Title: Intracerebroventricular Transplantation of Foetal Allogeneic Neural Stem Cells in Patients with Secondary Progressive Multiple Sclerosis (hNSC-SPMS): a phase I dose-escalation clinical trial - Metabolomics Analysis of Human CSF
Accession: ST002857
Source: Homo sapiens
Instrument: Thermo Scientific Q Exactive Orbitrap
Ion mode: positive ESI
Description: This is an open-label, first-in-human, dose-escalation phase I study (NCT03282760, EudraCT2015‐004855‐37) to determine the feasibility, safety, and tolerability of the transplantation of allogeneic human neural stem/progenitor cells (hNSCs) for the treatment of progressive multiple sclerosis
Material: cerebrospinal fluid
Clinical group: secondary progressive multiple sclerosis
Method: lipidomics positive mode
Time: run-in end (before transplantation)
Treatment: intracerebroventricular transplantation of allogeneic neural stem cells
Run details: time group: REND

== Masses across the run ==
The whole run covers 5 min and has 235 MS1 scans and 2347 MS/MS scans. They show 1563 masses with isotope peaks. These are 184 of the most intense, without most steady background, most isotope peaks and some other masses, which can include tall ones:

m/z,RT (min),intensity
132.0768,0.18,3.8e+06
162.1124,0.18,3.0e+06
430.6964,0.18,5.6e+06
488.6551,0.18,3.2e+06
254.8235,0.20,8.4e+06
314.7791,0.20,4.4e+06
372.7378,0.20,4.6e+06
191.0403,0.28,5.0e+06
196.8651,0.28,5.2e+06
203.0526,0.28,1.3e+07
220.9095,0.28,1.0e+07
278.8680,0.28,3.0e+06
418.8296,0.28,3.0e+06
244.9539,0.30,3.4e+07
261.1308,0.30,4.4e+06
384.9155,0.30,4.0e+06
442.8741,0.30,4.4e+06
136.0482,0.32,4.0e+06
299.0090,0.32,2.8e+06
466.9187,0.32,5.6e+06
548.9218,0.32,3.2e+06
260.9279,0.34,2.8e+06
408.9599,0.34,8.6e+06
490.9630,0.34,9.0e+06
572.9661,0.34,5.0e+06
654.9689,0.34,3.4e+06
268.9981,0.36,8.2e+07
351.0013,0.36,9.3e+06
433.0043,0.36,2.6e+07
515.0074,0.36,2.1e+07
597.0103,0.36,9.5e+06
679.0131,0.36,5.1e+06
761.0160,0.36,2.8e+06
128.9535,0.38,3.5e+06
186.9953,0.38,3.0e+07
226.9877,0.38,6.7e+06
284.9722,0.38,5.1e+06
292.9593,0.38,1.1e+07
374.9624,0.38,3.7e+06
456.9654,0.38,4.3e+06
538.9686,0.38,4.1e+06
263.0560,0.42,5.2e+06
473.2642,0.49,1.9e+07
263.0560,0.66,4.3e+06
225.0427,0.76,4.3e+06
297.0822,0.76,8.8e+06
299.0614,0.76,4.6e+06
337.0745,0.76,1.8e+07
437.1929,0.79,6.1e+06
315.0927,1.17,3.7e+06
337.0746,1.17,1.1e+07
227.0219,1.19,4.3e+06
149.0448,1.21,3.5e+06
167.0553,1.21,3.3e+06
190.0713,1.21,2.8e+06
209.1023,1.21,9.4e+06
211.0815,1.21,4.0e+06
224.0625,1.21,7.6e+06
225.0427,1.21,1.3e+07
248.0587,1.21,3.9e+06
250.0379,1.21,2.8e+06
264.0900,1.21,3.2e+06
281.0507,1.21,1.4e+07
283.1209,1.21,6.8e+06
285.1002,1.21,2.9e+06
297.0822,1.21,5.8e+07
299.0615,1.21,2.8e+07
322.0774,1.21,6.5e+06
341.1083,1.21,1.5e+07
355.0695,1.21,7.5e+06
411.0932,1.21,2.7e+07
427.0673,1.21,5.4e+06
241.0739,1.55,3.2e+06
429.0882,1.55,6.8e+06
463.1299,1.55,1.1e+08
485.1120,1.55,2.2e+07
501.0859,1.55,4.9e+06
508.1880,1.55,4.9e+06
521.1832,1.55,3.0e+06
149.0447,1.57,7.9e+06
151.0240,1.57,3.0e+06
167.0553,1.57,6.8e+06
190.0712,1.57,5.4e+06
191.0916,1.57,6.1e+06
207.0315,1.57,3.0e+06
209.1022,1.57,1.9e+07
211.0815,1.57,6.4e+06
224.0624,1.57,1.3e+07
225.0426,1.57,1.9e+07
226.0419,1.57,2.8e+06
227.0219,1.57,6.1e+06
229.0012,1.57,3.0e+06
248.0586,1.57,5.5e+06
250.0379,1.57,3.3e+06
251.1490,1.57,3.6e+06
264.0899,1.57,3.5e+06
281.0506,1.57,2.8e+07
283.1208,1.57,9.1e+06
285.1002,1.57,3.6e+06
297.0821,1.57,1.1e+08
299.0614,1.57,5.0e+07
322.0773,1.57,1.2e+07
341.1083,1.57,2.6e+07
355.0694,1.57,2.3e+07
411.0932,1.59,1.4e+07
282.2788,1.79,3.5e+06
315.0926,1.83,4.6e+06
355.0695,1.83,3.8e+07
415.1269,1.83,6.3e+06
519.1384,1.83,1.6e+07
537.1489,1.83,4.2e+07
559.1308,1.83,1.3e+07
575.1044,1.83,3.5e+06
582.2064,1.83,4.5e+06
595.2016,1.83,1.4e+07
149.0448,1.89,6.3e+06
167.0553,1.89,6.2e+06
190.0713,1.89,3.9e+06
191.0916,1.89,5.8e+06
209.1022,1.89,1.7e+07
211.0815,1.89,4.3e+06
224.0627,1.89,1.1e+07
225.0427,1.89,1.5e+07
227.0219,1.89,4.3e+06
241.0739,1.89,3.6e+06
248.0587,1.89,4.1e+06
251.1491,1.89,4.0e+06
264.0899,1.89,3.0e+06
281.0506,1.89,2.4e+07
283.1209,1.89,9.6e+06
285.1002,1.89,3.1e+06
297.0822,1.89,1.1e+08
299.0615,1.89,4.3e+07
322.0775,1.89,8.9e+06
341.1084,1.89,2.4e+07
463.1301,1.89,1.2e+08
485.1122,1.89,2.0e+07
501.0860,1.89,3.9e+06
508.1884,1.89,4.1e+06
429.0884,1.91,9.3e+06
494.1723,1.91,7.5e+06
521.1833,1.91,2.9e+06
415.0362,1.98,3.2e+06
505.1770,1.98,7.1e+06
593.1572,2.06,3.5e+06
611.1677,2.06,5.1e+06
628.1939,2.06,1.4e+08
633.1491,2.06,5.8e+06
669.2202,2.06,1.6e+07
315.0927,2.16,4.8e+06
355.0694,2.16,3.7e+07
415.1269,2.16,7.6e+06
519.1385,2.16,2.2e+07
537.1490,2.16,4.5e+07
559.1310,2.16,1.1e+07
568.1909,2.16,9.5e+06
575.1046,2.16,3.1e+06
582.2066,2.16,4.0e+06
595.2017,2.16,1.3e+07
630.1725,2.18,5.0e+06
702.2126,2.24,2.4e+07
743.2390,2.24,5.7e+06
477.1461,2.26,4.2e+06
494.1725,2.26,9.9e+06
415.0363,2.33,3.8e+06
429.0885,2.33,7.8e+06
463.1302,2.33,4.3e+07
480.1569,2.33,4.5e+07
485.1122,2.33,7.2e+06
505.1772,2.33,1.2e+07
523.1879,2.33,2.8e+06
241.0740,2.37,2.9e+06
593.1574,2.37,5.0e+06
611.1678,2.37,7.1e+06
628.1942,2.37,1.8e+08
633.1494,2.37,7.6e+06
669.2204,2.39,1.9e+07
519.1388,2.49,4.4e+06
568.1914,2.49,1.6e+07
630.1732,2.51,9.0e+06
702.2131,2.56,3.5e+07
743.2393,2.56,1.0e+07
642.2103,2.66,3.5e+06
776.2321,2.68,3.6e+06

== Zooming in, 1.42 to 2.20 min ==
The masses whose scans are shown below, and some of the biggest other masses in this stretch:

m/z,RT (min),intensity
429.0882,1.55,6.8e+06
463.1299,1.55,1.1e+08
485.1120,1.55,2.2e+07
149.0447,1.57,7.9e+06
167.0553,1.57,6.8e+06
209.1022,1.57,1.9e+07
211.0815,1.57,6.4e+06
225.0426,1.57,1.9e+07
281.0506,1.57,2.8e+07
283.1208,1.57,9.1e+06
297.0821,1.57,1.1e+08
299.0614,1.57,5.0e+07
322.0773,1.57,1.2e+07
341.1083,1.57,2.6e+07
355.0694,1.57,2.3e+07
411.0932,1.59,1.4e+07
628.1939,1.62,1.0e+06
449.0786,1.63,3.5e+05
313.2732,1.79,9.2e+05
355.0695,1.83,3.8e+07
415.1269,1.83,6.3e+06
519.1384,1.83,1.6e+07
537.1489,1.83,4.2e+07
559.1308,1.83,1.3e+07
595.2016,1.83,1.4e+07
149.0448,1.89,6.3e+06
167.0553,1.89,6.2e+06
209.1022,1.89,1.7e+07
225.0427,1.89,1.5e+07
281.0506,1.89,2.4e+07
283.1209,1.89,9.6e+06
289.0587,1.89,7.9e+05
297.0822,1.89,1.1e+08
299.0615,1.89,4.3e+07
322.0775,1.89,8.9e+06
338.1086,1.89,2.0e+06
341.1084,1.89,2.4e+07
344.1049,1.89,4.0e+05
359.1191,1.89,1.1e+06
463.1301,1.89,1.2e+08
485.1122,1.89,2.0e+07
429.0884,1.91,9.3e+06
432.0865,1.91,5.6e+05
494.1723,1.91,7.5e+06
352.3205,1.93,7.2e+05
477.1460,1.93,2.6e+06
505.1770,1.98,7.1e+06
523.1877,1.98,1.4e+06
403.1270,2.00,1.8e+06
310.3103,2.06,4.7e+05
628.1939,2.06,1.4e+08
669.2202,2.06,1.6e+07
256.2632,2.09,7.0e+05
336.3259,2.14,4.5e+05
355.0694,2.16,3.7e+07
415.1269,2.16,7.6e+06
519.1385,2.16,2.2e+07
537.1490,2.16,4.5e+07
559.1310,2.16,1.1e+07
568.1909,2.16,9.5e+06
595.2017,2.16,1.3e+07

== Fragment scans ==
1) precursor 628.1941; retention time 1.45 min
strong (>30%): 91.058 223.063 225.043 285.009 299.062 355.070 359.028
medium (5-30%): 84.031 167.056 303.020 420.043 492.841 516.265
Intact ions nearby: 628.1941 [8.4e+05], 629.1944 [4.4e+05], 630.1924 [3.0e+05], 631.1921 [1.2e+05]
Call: Reads as siloxane background ion. Estimated probability 0.95.

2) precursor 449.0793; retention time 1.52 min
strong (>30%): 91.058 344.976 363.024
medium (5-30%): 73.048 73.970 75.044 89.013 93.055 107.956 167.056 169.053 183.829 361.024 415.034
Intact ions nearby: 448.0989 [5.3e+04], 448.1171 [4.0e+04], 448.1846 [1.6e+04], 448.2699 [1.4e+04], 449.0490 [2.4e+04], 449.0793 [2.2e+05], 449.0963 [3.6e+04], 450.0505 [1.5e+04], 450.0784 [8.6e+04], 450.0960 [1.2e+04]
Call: No confident formula. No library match.

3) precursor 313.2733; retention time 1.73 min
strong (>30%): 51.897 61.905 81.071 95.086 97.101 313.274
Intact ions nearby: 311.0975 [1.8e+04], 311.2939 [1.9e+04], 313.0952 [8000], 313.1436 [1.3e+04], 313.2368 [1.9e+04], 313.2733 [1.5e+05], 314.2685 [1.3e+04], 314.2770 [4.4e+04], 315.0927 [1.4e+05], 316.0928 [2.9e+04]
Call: The ion is C19H37O3+. Estimated probability 0.94.
Peak formulas, by exact mass: 81.071 C6H9+; 95.086 C7H11+; 97.101 C7H13+; 313.274 C19H37O3+ precursor
Possible structures for C19H38O4 [M+H-H2O]+ (probability): 2,4-dihydroxyheptadecyl acetate, CCCCCCCCCCCCCC(O)CC(O)COC(C)=O: 0.14; something else: 0.86

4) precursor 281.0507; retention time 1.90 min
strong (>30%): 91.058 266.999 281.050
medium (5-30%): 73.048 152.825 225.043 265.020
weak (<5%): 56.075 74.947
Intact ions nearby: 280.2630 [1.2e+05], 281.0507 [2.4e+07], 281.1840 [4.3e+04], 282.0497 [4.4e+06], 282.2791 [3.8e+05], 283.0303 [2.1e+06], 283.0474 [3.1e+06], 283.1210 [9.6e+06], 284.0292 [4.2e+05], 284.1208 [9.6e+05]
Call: Reads as siloxane background ion. Estimated probability 0.95.

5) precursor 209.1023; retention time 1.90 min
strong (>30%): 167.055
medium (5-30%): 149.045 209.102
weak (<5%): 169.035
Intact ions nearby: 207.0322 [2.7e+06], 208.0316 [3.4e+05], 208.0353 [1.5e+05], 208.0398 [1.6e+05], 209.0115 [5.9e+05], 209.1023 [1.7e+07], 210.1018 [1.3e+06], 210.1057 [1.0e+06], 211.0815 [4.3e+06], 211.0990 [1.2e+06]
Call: Tentative composition C8H17O6+. Estimated probability 0.56.
Peak formulas, by exact mass: 149.045 C5H9O5+ loss of C3H8O; 167.055 C5H11O6+ loss of C3H6; 209.102 C8H17O6+ precursor
Possible structures for C8H16O6 [M+H]+ (probability): propan-2-yl (2S,3R,4R)-2,3,4,5-tetrahydroxypentanoate, CC(C)OC(=O)C(O)C(O)C(O)CO: 0.19; something else: 0.81

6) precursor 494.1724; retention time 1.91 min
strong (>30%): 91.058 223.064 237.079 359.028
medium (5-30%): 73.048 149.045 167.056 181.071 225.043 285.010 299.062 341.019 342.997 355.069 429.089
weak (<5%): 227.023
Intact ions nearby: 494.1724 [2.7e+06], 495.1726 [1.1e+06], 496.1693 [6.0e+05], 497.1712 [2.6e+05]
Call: Reads as siloxane background ion. Estimated probability 0.95.

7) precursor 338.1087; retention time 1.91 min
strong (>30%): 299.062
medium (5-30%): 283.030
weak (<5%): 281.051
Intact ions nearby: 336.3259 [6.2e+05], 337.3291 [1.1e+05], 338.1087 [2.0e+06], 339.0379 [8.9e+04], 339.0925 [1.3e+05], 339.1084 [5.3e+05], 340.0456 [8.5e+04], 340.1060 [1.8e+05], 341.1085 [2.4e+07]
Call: Reads as siloxane background ion. Estimated probability 0.95.

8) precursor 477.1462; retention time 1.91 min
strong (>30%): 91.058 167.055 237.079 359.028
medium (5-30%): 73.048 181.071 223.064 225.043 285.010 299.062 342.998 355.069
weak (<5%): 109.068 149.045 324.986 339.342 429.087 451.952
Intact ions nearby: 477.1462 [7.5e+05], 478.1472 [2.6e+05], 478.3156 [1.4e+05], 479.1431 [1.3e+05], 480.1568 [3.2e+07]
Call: Reads as siloxane background ion. Estimated probability 0.95.

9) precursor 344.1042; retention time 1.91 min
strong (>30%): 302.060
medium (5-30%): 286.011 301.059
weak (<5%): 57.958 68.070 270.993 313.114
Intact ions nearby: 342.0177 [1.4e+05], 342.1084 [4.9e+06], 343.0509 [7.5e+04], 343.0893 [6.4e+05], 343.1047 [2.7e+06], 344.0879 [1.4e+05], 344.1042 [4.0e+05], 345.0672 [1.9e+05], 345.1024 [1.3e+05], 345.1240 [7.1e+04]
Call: Neutral losses: C3H6 to 302.060. Formula candidates: C18H19NO4P+ 0.10. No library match.

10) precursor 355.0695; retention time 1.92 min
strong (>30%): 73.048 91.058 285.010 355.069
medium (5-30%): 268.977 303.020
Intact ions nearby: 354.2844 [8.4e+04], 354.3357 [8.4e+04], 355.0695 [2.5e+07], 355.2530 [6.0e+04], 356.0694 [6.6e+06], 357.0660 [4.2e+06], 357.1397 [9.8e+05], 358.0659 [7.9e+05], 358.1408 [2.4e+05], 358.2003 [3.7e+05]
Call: Reads as siloxane background ion. Estimated probability 0.95.

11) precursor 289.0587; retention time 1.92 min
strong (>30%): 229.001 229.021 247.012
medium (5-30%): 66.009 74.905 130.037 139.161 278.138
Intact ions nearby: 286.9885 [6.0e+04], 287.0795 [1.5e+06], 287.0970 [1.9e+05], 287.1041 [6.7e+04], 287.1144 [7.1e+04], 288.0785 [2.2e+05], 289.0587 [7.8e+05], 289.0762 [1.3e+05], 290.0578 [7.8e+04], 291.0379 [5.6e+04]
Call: Tentative composition C11H14ClN2O5+. A better scan would help confirm this. Estimated probability 0.79.
Peak formulas, by exact mass: 66.009 C4H2O+•; 229.001 C8H6ClN2O4+ loss of C3H8O; 247.012 C8H8ClN2O5+ loss of C3H6

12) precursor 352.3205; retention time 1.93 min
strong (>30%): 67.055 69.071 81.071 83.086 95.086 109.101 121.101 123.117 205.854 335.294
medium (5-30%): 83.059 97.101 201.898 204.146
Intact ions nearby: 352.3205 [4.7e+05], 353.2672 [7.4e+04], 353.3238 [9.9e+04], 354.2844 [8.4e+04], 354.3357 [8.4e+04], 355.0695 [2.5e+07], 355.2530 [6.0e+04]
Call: The ion is C22H42NO2+. A better scan would help confirm this. Estimated probability 0.93.
Peak formulas, by exact mass: 67.055 C5H7+; 69.071 C5H9+; 81.071 C6H9+; 83.086 C6H11+; 95.086 C7H11+; 97.101 C7H13+; 109.101 C8H13+; 121.101 C9H13+; 123.117 C9H15+; 335.294 C22H39O2+ loss of NH3

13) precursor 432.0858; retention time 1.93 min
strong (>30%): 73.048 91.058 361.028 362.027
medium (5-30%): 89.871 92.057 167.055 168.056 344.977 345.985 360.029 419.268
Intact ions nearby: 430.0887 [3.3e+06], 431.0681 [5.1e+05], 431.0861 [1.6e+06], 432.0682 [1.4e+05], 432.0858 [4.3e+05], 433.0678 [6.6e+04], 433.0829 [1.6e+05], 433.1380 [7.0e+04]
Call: Formula candidates: C19H18N3O7S+ 0.36. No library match.

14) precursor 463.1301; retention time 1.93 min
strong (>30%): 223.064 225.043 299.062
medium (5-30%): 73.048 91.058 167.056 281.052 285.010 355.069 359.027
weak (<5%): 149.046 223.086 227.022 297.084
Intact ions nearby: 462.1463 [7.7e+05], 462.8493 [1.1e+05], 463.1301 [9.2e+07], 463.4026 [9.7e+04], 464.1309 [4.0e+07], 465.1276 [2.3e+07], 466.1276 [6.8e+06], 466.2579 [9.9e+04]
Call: Reads as siloxane background ion. Estimated probability 0.90.

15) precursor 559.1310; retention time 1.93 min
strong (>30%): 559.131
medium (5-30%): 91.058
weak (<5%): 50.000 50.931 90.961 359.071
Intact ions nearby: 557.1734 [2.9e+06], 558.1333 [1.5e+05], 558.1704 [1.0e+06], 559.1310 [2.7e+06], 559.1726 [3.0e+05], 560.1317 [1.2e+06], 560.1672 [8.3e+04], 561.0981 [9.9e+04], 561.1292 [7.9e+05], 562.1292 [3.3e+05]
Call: Formula candidates: C31H24N2NaO5S+ 0.34. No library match.

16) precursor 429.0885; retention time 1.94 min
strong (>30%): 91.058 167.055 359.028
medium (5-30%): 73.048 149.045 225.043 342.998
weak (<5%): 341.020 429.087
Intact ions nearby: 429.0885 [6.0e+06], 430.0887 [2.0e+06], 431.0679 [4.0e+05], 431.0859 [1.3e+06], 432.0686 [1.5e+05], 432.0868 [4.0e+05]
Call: Reads as siloxane background ion. Estimated probability 0.95.

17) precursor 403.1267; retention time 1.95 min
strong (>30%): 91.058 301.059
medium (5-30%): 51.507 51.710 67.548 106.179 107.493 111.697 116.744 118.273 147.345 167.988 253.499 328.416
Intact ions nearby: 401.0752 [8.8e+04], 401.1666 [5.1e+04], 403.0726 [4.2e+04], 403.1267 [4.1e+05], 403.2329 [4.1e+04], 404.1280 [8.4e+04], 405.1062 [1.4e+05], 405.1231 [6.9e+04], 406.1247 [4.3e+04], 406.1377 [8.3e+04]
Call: Tentative composition C21H20N2NaO5+. A better scan would help confirm this. Much of the strong signal is not assigned to this ion.

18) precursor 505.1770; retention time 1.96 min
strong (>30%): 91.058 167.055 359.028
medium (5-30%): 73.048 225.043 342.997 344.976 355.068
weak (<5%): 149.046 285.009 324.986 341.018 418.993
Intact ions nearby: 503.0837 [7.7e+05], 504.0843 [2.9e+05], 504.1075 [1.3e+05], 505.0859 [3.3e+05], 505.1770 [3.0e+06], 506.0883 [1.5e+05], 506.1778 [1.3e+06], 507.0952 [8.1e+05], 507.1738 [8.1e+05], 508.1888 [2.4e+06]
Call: Reads as siloxane background ion. Estimated probability 0.95.

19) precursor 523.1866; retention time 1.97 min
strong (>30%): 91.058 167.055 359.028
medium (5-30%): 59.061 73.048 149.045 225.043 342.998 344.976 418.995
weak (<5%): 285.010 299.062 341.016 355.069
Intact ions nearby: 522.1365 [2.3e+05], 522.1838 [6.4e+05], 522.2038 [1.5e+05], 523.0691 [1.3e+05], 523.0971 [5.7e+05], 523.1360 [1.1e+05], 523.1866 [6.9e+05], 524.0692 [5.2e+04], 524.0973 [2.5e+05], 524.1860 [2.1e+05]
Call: Reads as siloxane background ion. Estimated probability 0.95. The spectrum may be mixed.

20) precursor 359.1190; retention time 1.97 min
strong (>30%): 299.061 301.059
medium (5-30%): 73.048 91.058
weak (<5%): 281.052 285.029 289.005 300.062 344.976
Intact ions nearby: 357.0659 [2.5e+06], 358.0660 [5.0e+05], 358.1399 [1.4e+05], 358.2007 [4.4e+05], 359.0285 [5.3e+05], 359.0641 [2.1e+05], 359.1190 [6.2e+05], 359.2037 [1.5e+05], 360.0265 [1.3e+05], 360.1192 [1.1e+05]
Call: Reads as siloxane background ion. Estimated probability 0.95. The spectrum may be mixed.

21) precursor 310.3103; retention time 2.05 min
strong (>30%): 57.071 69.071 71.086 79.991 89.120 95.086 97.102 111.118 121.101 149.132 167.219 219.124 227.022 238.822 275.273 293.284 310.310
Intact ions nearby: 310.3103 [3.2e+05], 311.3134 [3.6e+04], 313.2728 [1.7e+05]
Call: The ion is C20H40NO+. Estimated probability 0.94.
Peak formulas, by exact mass: 57.071 C4H9+; 69.071 C5H9+; 71.086 C5H11+; 95.086 C7H11+; 97.102 C7H13+; 111.118 C8H15+ loss of C12H25NO; 121.101 C9H13+; 149.132 C11H17+; 275.273 C20H35+ loss of H2O + NH3; 293.284 C20H37O+ loss of NH3; 310.310 C20H40NO+ precursor

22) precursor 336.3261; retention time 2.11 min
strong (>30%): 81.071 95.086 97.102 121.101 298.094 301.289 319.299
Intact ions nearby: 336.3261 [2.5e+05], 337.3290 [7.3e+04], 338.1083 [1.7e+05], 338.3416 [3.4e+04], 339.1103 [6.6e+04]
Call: The ion is C22H42NO+. Estimated probability 0.99.
Peak formulas, by exact mass: 81.071 C6H9+; 95.086 C7H11+; 97.102 C7H13+; 121.101 C9H13+; 301.289 C22H37+ loss of H2O + NH3; 319.299 C22H39O+ loss of NH3

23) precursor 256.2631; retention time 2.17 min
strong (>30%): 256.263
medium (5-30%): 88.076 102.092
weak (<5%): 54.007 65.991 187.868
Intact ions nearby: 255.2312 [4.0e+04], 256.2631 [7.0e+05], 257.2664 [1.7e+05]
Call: The ion is C16H34NO+. Estimated probability 0.93.
Peak formulas, by exact mass: 88.076 C4H10NO+ loss of C12H24; 102.092 C5H12NO+ loss of C11H22; 256.263 C16H34NO+ precursor
Possible structures for C16H33NO [M+H]+ (probability): N-tetradecylacetamide, CCCCCCCCCCCCCCNC(C)=O: 0.28; N-(12-methyltridecyl)acetamide, CC(=O)NCCCCCCCCCCCC(C)C: 0.09; Palmitamide, CCCCCCCCCCCCCCCC(N)=O: 0.08; something else: 0.55

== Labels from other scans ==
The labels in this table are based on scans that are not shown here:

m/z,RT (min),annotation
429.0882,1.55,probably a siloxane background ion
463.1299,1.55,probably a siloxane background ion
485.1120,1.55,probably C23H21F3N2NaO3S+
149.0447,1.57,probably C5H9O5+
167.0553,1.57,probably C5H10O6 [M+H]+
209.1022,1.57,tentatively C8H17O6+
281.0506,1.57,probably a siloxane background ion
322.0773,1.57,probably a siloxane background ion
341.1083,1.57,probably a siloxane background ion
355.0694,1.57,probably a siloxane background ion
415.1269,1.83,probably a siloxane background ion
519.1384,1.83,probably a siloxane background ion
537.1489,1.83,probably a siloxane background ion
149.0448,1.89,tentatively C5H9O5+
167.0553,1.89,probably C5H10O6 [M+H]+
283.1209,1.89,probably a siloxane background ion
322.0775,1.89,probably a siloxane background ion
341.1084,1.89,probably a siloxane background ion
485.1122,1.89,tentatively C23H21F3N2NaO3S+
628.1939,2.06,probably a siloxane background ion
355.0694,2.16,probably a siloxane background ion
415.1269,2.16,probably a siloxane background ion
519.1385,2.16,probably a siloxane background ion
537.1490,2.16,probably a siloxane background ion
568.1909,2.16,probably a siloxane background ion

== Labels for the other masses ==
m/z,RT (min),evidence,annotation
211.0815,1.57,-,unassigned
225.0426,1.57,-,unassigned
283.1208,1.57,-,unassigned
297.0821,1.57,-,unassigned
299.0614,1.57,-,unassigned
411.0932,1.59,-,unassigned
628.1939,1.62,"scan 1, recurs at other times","probably a siloxane background ion (perhaps background, or a peak's tail)"
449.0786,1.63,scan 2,unassigned
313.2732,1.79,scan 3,C19H37O3+
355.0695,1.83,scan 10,probably a siloxane background ion
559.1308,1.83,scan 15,unassigned
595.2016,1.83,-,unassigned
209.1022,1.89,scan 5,tentatively C8H17O6+
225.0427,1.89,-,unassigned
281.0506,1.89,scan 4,probably a siloxane background ion
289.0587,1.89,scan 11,tentatively C11H14ClN2O5+
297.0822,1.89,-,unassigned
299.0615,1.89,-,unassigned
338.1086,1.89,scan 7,probably a siloxane background ion
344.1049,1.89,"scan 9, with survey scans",probably an isotope peak of 341.1084
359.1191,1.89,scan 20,probably a siloxane background ion
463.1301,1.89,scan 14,probably a siloxane background ion
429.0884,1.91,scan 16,probably a siloxane background ion
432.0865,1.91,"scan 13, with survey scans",probably an isotope peak of 429.0884
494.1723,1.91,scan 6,probably a siloxane background ion
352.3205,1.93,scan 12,probably C22H42NO2+
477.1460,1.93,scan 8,probably a siloxane background ion
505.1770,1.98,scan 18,probably a siloxane background ion
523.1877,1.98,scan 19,probably a siloxane background ion
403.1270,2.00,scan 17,tentatively C21H20N2NaO5+ (the spectrum may be mixed)
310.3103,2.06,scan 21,C20H40NO+
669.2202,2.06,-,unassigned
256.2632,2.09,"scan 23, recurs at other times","C16H34NO+ (perhaps background, or a peak's tail)"
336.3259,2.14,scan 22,C22H42NO+
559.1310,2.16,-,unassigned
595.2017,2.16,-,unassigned